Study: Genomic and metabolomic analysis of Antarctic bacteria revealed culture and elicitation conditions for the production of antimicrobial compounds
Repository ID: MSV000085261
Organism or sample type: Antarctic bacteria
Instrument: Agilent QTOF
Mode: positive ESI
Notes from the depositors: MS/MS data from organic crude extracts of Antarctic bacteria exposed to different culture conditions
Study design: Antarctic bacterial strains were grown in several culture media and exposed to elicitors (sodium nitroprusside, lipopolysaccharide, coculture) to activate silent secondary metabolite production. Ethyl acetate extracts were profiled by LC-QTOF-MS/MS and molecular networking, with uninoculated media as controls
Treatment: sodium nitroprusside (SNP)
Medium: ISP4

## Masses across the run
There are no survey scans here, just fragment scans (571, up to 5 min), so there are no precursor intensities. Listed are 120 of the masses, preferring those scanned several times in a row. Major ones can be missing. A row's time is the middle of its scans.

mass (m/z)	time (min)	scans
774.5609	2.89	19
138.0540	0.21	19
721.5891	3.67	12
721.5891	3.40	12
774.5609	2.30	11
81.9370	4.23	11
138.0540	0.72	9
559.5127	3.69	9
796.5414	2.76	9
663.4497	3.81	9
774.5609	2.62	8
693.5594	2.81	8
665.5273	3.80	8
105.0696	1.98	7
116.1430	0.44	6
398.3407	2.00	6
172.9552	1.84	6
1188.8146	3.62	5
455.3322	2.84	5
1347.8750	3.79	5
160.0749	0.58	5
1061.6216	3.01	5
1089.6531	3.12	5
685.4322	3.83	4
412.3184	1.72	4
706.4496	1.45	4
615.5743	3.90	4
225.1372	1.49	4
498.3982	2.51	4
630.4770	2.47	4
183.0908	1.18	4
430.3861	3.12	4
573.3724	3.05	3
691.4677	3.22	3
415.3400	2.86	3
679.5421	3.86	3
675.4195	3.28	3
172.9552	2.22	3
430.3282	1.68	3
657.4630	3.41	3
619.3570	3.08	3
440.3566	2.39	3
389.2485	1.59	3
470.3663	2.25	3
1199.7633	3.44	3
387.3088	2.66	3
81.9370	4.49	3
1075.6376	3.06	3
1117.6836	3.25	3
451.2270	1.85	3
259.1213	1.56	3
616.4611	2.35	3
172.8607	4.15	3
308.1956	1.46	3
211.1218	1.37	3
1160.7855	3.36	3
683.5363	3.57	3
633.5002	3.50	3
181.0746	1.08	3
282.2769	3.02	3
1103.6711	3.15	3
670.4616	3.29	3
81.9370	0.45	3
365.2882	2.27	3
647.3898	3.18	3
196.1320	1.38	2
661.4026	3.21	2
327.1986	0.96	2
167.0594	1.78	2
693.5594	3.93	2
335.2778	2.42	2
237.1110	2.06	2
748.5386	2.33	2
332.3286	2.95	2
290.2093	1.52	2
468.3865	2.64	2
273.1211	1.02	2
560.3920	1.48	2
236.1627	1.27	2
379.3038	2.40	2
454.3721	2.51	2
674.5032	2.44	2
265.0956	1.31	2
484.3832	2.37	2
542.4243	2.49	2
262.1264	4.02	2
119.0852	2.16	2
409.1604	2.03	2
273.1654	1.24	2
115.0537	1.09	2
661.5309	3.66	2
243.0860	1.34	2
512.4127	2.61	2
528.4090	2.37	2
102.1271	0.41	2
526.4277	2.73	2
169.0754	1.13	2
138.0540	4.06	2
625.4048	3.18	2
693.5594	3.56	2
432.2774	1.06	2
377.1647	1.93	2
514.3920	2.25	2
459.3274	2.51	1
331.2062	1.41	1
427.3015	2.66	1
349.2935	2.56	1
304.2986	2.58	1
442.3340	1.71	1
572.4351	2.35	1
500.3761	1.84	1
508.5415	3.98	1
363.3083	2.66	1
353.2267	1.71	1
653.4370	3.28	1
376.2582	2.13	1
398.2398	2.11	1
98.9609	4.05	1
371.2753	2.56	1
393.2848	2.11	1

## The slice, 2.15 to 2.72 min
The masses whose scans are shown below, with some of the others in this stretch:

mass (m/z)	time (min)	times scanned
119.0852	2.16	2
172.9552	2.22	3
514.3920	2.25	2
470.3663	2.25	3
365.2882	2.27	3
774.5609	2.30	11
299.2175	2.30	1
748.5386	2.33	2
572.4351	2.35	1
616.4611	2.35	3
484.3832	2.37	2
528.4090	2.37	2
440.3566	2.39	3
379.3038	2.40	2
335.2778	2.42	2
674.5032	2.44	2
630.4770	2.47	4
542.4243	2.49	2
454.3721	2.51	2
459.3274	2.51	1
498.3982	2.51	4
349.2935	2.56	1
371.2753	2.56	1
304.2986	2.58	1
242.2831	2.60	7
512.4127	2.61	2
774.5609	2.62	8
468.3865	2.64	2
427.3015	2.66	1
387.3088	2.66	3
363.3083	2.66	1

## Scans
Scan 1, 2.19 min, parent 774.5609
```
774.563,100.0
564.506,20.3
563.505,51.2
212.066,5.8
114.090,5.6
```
Likely formula C42H80NO9P ([M+H]+, ion C42H81NO9P+). Class: Glycerophospholipids.
Assigned peaks: 774.563 = C42H81NO9P+ precursor; 563.505 = C36H67O4+; 212.066 = C6H15NO5P+; 114.090 = C6H12NO+

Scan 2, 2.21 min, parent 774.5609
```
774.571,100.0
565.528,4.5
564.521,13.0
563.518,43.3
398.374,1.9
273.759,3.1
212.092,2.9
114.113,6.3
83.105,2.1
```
Likely the lipid PS 36:0 (C42H82NO10P, [M+H-H2O]+). This scan alone may not settle the call.
Assigned peaks: 774.571 = C42H81NO9P+ precursor; 212.092 = C10H14NO4+

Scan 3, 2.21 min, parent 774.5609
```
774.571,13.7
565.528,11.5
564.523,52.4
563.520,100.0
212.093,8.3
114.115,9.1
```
Likely the lipid PS 36:0 (C42H82NO10P, [M+H-H2O]+). This scan alone may not settle the call.
Assigned peaks: 774.571 = C42H81NO9P+ precursor; 563.520 = C40H67O+; 212.093 = C10H14NO4+

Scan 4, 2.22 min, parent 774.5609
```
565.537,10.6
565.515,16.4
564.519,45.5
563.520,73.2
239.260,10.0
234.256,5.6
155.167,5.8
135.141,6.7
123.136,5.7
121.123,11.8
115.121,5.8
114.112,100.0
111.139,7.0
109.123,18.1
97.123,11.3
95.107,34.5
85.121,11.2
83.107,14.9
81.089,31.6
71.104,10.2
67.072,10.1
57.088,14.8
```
Ion formula probably C42H81NO9P+.

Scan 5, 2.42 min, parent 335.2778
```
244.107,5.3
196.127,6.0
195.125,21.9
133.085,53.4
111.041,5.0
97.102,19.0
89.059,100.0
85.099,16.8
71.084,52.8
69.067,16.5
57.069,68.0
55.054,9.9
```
Tentatively 2-[2-[2-(2-decoxyethoxy)ethoxy]ethoxy]ethanol, CCCCCCCCCCOCCOCCOCCOCCO or a related isomer (C18H38O5, [M+H]+). Class: Organooxygen compounds.
Assigned peaks: 97.102 = C7H13+; 71.084 = C5H11+; 57.069 = C4H9+; 55.054 = C4H7+

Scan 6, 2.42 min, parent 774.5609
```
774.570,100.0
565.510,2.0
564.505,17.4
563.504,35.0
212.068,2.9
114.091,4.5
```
Tentatively CCCCCCC=CCCCCCCCC(=O)OC(COC(=O)CCCCCCCCCCCCCC)COP(=O)(O)OCCNC(=O)CCCCC or a related isomer (C42H80NO9P, [M+H]+). Class: Glycerophospholipids.
Assigned peaks: 774.570 = C42H81NO9P+ precursor; 563.504 = C36H67O4+; 114.091 = C6H12NO+

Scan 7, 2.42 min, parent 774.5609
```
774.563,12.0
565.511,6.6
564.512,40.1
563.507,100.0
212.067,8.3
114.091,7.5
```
Tentatively CCCCCCC=CCCCCCCCC(=O)OC(COC(=O)CCCCCCCCCCCCCC)COP(=O)(O)OCCNC(=O)CCCCC or a related isomer (C42H80NO9P, [M+H]+). Class: Glycerophospholipids.
Assigned peaks: 774.563 = C42H81NO9P+ precursor; 563.507 = C36H67O4+; 212.067 = C6H15NO5P+; 114.091 = C6H12NO+

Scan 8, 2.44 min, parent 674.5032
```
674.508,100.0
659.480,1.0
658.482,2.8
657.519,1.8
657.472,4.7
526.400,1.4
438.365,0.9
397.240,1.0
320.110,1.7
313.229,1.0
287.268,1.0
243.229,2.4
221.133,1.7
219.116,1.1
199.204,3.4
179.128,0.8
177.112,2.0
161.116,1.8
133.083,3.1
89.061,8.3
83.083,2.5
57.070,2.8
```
Ion formula probably C33H72NO12+.
Assigned peaks: 674.508 = C33H72NO12+ precursor; 657.472 = C33H69O12+; 243.229 = C15H31O2+; 221.133 = C17H17+; 219.116 = C17H15+; 199.204 = C13H27O+; 179.128 = C8H19O4+; 177.112 = C8H17O4+; 161.116 = C8H17O3+; 89.061 = C4H9O2+; 57.070 = C4H9+
Possible structures for C33H68O12 [M+NH4]+ (probability): 0.13 CCCCCCCCCCCOCCOCCOCCOCCOCCOCCOCCOCCOCCOCCOCCO; 0.87 not listed

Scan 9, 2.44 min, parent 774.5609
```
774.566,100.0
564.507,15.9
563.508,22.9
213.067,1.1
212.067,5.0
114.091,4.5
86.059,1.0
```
Likely formula C42H80NO9P ([M+H]+, ion C42H81NO9P+). Class: Glycerophospholipids.
Assigned peaks: 774.566 = C42H81NO9P+ precursor; 212.067 = C6H15NO5P+; 114.091 = C6H12NO+; 86.059 = C4H8NO+

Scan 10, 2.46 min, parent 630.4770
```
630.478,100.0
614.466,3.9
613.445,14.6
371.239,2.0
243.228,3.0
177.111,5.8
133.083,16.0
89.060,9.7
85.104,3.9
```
Likely formula C31H64O11 ([M+NH4]+, ion C31H68NO11+). This scan alone may not settle the call.
Assigned peaks: 630.478 = C31H68NO11+ precursor; 613.445 = C31H65O11+; 177.111 = C8H17O4+; 89.060 = C4H9O2+
Possible structures for C31H64O11 [M+NH4]+ (probability): 0.40 CCCCCCCCCCCOCCOCCOCCOCCOCCOCCOCCOCCOCCOCCO; 0.04 CCCCCC(CCCCC)OCCOCCOCCOCCOCCOCCOCCOCCOCCOCCO; 0.03 CCCCCCOCCOCCOCCOCCOCCOCCOCCOCCOCCOCCOCCCCC; 0.53 not listed

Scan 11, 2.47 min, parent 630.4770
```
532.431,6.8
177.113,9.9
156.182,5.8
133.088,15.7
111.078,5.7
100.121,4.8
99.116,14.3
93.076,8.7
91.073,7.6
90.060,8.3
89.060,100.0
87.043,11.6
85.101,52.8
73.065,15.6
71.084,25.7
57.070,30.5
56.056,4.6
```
Tentatively CCCCCCCCCCCOCCOCCOCCOCCOCCOCCOCCOCCOCCOCCO or a related isomer (C31H64O11, [M+NH4]+). Class: Organooxygen compounds.
Assigned peaks: 177.113 = C8H17O4+; 99.116 = C7H15+; 89.060 = C4H9O2+; 87.043 = C4H7O2+; 85.101 = C6H13+; 73.065 = C4H9O+; 71.084 = C5H11+; 57.070 = C4H9+

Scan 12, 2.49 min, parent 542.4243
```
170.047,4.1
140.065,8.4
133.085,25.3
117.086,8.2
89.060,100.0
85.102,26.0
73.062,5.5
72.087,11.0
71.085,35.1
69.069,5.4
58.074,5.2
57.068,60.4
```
Tentatively CCCCCCCCCCCOCCOCCOCCOCCOCCOCCOCCOCCO or a related isomer (C27H56O9, [M+NH4]+). Class: Organooxygen compounds.
Assigned peaks: 133.085 = C6H13O3+; 89.060 = C4H9O2+; 85.102 = C6H13+; 71.085 = C5H11+; 69.069 = C5H9+; 57.068 = C4H9+

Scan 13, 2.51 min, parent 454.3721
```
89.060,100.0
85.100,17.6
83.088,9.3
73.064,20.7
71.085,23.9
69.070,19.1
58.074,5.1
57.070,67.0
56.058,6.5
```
Tentatively CCCCCCCCCCCOCCOCCOCCOCCOCCOCCO or a related isomer (C23H48O7, [M+NH4]+). Class: Organooxygen compounds.
Assigned peaks: 89.060 = C4H9O2+; 85.100 = C6H13+; 73.064 = C4H9O+; 71.085 = C5H11+; 69.070 = C5H9+; 57.070 = C4H9+

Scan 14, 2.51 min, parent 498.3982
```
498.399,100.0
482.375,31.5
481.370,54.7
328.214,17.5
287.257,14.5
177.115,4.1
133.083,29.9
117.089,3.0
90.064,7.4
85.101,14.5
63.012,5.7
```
The ion is C25H56NO8+. This scan alone may not settle the call.

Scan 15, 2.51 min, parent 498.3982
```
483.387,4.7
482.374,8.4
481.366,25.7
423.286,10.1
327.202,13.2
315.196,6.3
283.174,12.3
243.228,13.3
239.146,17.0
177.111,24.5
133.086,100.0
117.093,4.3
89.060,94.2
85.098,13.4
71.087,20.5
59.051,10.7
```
Tentatively CCCCCCCCCCCOCCOCCOCCOCCOCCOCCOCCO or a related isomer (C25H52O8, [M+NH4]+).
Assigned peaks: 327.202 = C14H31O8+; 283.174 = C12H27O7+; 239.146 = C10H23O6+; 177.111 = C8H17O4+; 133.086 = C6H13O3+; 89.060 = C4H9O2+; 59.051 = C3H7O+

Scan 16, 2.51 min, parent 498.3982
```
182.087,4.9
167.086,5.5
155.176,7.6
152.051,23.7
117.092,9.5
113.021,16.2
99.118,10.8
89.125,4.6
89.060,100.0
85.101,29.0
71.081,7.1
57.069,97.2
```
Tentatively CCCCCCCCCCCOCCOCCOCCOCCOCCOCCOCCO or a related isomer (C25H52O8, [M+NH4]+).
Assigned peaks: 167.086 = C13H11+; 117.092 = C6H13O2+; 99.118 = C7H15+; 89.060 = C4H9O2+; 85.101 = C6H13+; 57.069 = C4H9+

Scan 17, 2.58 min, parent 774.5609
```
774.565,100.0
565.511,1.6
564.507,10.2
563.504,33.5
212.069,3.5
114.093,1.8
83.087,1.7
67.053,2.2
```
Likely formula C42H80NO9P ([M+H]+, ion C42H81NO9P+).
Assigned peaks: 774.565 = C42H81NO9P+ precursor; 563.504 = C36H67O4+; 114.093 = C6H12NO+; 67.053 = C5H7+

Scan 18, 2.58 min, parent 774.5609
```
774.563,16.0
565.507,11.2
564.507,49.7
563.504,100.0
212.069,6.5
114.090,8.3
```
Likely formula C42H80NO9P ([M+H]+, ion C42H81NO9P+).
Assigned peaks: 774.563 = C42H81NO9P+ precursor; 563.504 = C36H67O4+; 114.090 = C6H12NO+

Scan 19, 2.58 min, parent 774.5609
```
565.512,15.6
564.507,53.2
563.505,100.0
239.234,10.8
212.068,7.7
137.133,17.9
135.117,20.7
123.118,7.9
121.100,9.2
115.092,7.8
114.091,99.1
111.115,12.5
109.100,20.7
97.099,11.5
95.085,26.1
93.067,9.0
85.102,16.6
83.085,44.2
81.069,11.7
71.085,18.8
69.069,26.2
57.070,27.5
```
Tentatively CCCCC=CCCCCCCCC(=O)OC(COC(=O)CCCCCCCCCCCCCCCC)COP(=O)(O)OCCNC(=O)CCCCC or a related isomer (C42H80NO9P, [M+H]+).
Assigned peaks: 563.505 = C36H67O4+; 239.234 = C16H31O+; 212.068 = C6H15NO5P+; 137.133 = C10H17+; 135.117 = C10H15+; 121.100 = C9H13+; 114.091 = C6H12NO+; 111.115 = C8H15+; 109.100 = C8H13+; 95.085 = C7H11+; 85.102 = C6H13+; 83.085 = C6H11+; 81.069 = C6H9+; 71.085 = C5H11+; 69.069 = C5H9+; 57.070 = C4H9+

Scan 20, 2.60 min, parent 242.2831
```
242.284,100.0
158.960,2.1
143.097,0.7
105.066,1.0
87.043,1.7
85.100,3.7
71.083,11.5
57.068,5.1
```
The ion is C16H36N+. This scan alone may not settle the call.

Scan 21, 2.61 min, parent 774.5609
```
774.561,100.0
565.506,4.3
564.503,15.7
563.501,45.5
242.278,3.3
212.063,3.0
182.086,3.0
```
Ion formula probably C42H81NO9P+.
Assigned peaks: 774.561 = C42H81NO9P+ precursor; 563.501 = C36H67O4+

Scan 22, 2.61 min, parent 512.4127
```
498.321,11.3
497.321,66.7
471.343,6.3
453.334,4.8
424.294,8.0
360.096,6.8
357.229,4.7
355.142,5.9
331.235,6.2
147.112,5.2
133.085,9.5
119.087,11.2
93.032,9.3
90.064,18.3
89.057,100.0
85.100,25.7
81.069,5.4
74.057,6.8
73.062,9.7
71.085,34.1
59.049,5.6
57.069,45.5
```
Ion formula probably C26H58NO8+. Some main peaks are unassigned, so the spectrum may be mixed.

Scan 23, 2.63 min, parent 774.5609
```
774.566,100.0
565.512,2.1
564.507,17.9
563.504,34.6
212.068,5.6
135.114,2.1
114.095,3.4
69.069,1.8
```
Likely formula C42H80NO9P ([M+H]+, ion C42H81NO9P+).
Assigned peaks: 774.566 = C42H81NO9P+ precursor; 563.504 = C36H67O4+; 69.069 = C5H9+

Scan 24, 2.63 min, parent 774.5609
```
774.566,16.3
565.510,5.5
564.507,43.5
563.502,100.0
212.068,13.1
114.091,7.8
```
Likely formula C42H80NO9P ([M+H]+, ion C42H81NO9P+).
Assigned peaks: 774.566 = C42H81NO9P+ precursor; 563.502 = C36H67O4+; 212.068 = C6H15NO5P+; 114.091 = C6H12NO+

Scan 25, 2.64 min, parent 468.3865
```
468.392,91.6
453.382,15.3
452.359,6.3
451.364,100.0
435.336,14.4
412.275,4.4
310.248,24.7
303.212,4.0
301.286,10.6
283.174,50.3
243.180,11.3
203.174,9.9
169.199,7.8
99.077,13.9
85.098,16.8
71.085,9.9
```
Tentatively Hexaethylene glycol monododecyl ether, CCCCCCCCCCCCOCCOCCOCCOCCOCCOCCO or a related isomer (C24H50O7, [M+NH4]+). This scan alone may not settle the call.
Assigned peaks: 468.392 = C24H54NO7+ precursor; 452.359 = C23H50NO7+; 451.364 = C24H51O7+; 283.174 = C12H27O7+; 71.085 = C5H11+

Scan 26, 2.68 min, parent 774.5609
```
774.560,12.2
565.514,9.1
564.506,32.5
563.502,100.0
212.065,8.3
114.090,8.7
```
Ion formula probably C42H81NO9P+. Class: Glycerophospholipids.
Assigned peaks: 774.560 = C42H81NO9P+ precursor; 563.502 = C36H67O4+; 212.065 = C6H15NO5P+; 114.090 = C6H12NO+

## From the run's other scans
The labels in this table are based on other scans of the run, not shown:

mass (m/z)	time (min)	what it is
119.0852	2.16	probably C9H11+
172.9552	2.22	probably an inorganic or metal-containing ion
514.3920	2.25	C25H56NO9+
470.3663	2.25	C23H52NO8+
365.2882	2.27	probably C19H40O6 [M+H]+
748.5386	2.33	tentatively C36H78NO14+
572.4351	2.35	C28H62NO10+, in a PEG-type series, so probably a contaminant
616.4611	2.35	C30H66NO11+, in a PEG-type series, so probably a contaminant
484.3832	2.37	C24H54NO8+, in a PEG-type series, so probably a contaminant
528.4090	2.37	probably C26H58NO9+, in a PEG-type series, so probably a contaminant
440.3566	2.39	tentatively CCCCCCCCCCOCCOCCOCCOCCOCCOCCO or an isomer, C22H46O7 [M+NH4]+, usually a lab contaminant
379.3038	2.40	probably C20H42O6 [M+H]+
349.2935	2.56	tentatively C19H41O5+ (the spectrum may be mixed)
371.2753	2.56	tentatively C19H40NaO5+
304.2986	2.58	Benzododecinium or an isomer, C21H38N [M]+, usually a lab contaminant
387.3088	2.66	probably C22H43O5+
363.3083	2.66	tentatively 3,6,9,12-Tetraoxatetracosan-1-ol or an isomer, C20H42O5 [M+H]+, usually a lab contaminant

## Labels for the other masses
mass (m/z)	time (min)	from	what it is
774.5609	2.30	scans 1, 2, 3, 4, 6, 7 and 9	likely PS 36:0, C42H82NO10P [M+H-H2O]+
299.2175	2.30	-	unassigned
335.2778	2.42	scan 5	tentatively 2-[2-[2-(2-decoxyethoxy)ethoxy]ethoxy]ethanol or an isomer, C18H38O5 [M+H]+, usually a lab contaminant
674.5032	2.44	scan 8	tentatively C33H72NO12+
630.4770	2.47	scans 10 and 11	tentatively CCCCCCCCCCCOCCOCCOCCOCCOCCOCCOCCOCCOCCOCCO or an isomer, C31H64O11 [M+NH4]+, usually a lab contaminant
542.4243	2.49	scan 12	tentatively CCCCCCCCCCCOCCOCCOCCOCCOCCOCCOCCOCCO or an isomer, C27H56O9 [M+NH4]+, usually a lab contaminant
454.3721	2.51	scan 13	tentatively CCCCCCCCCCCOCCOCCOCCOCCOCCOCCO or an isomer, C23H48O7 [M+NH4]+, usually a lab contaminant
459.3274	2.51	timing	probably [M+Na]+ of the molecule that gives 454.3721 (tentatively CCCCCCCCCCCOCCOCCOCCOCCOCCOCCO or an isomer), usually a lab contaminant
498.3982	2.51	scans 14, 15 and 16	tentatively CCCCCCCCCCCOCCOCCOCCOCCOCCOCCOCCO or an isomer, C25H52O8 [M+NH4]+, usually a lab contaminant
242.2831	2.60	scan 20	probably C16H36N+
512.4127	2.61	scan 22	tentatively C26H58NO8+ (the spectrum may be mixed)
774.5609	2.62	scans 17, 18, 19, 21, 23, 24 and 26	tentatively CCCCC=CCCCCCCCC(=O)OC(COC(=O)CCCCCCCCCCCCCCCC)COP(=O)(O)OCCNC(=O)CCCCC or an isomer, C42H80NO9P [M+H]+
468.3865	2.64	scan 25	tentatively Hexaethylene glycol monododecyl ether or an isomer, C24H50O7 [M+NH4]+, usually a lab contaminant
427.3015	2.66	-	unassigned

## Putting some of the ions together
- At 2.51 min, 2 masses probably come from one molecule, tentatively CCCCCCCCCCCOCCOCCOCCOCCOCCOCCO or an isomer (C23H48O7), usually a lab contaminant: 454.3721 [M+NH4]+ and 459.3274 [M+Na]+.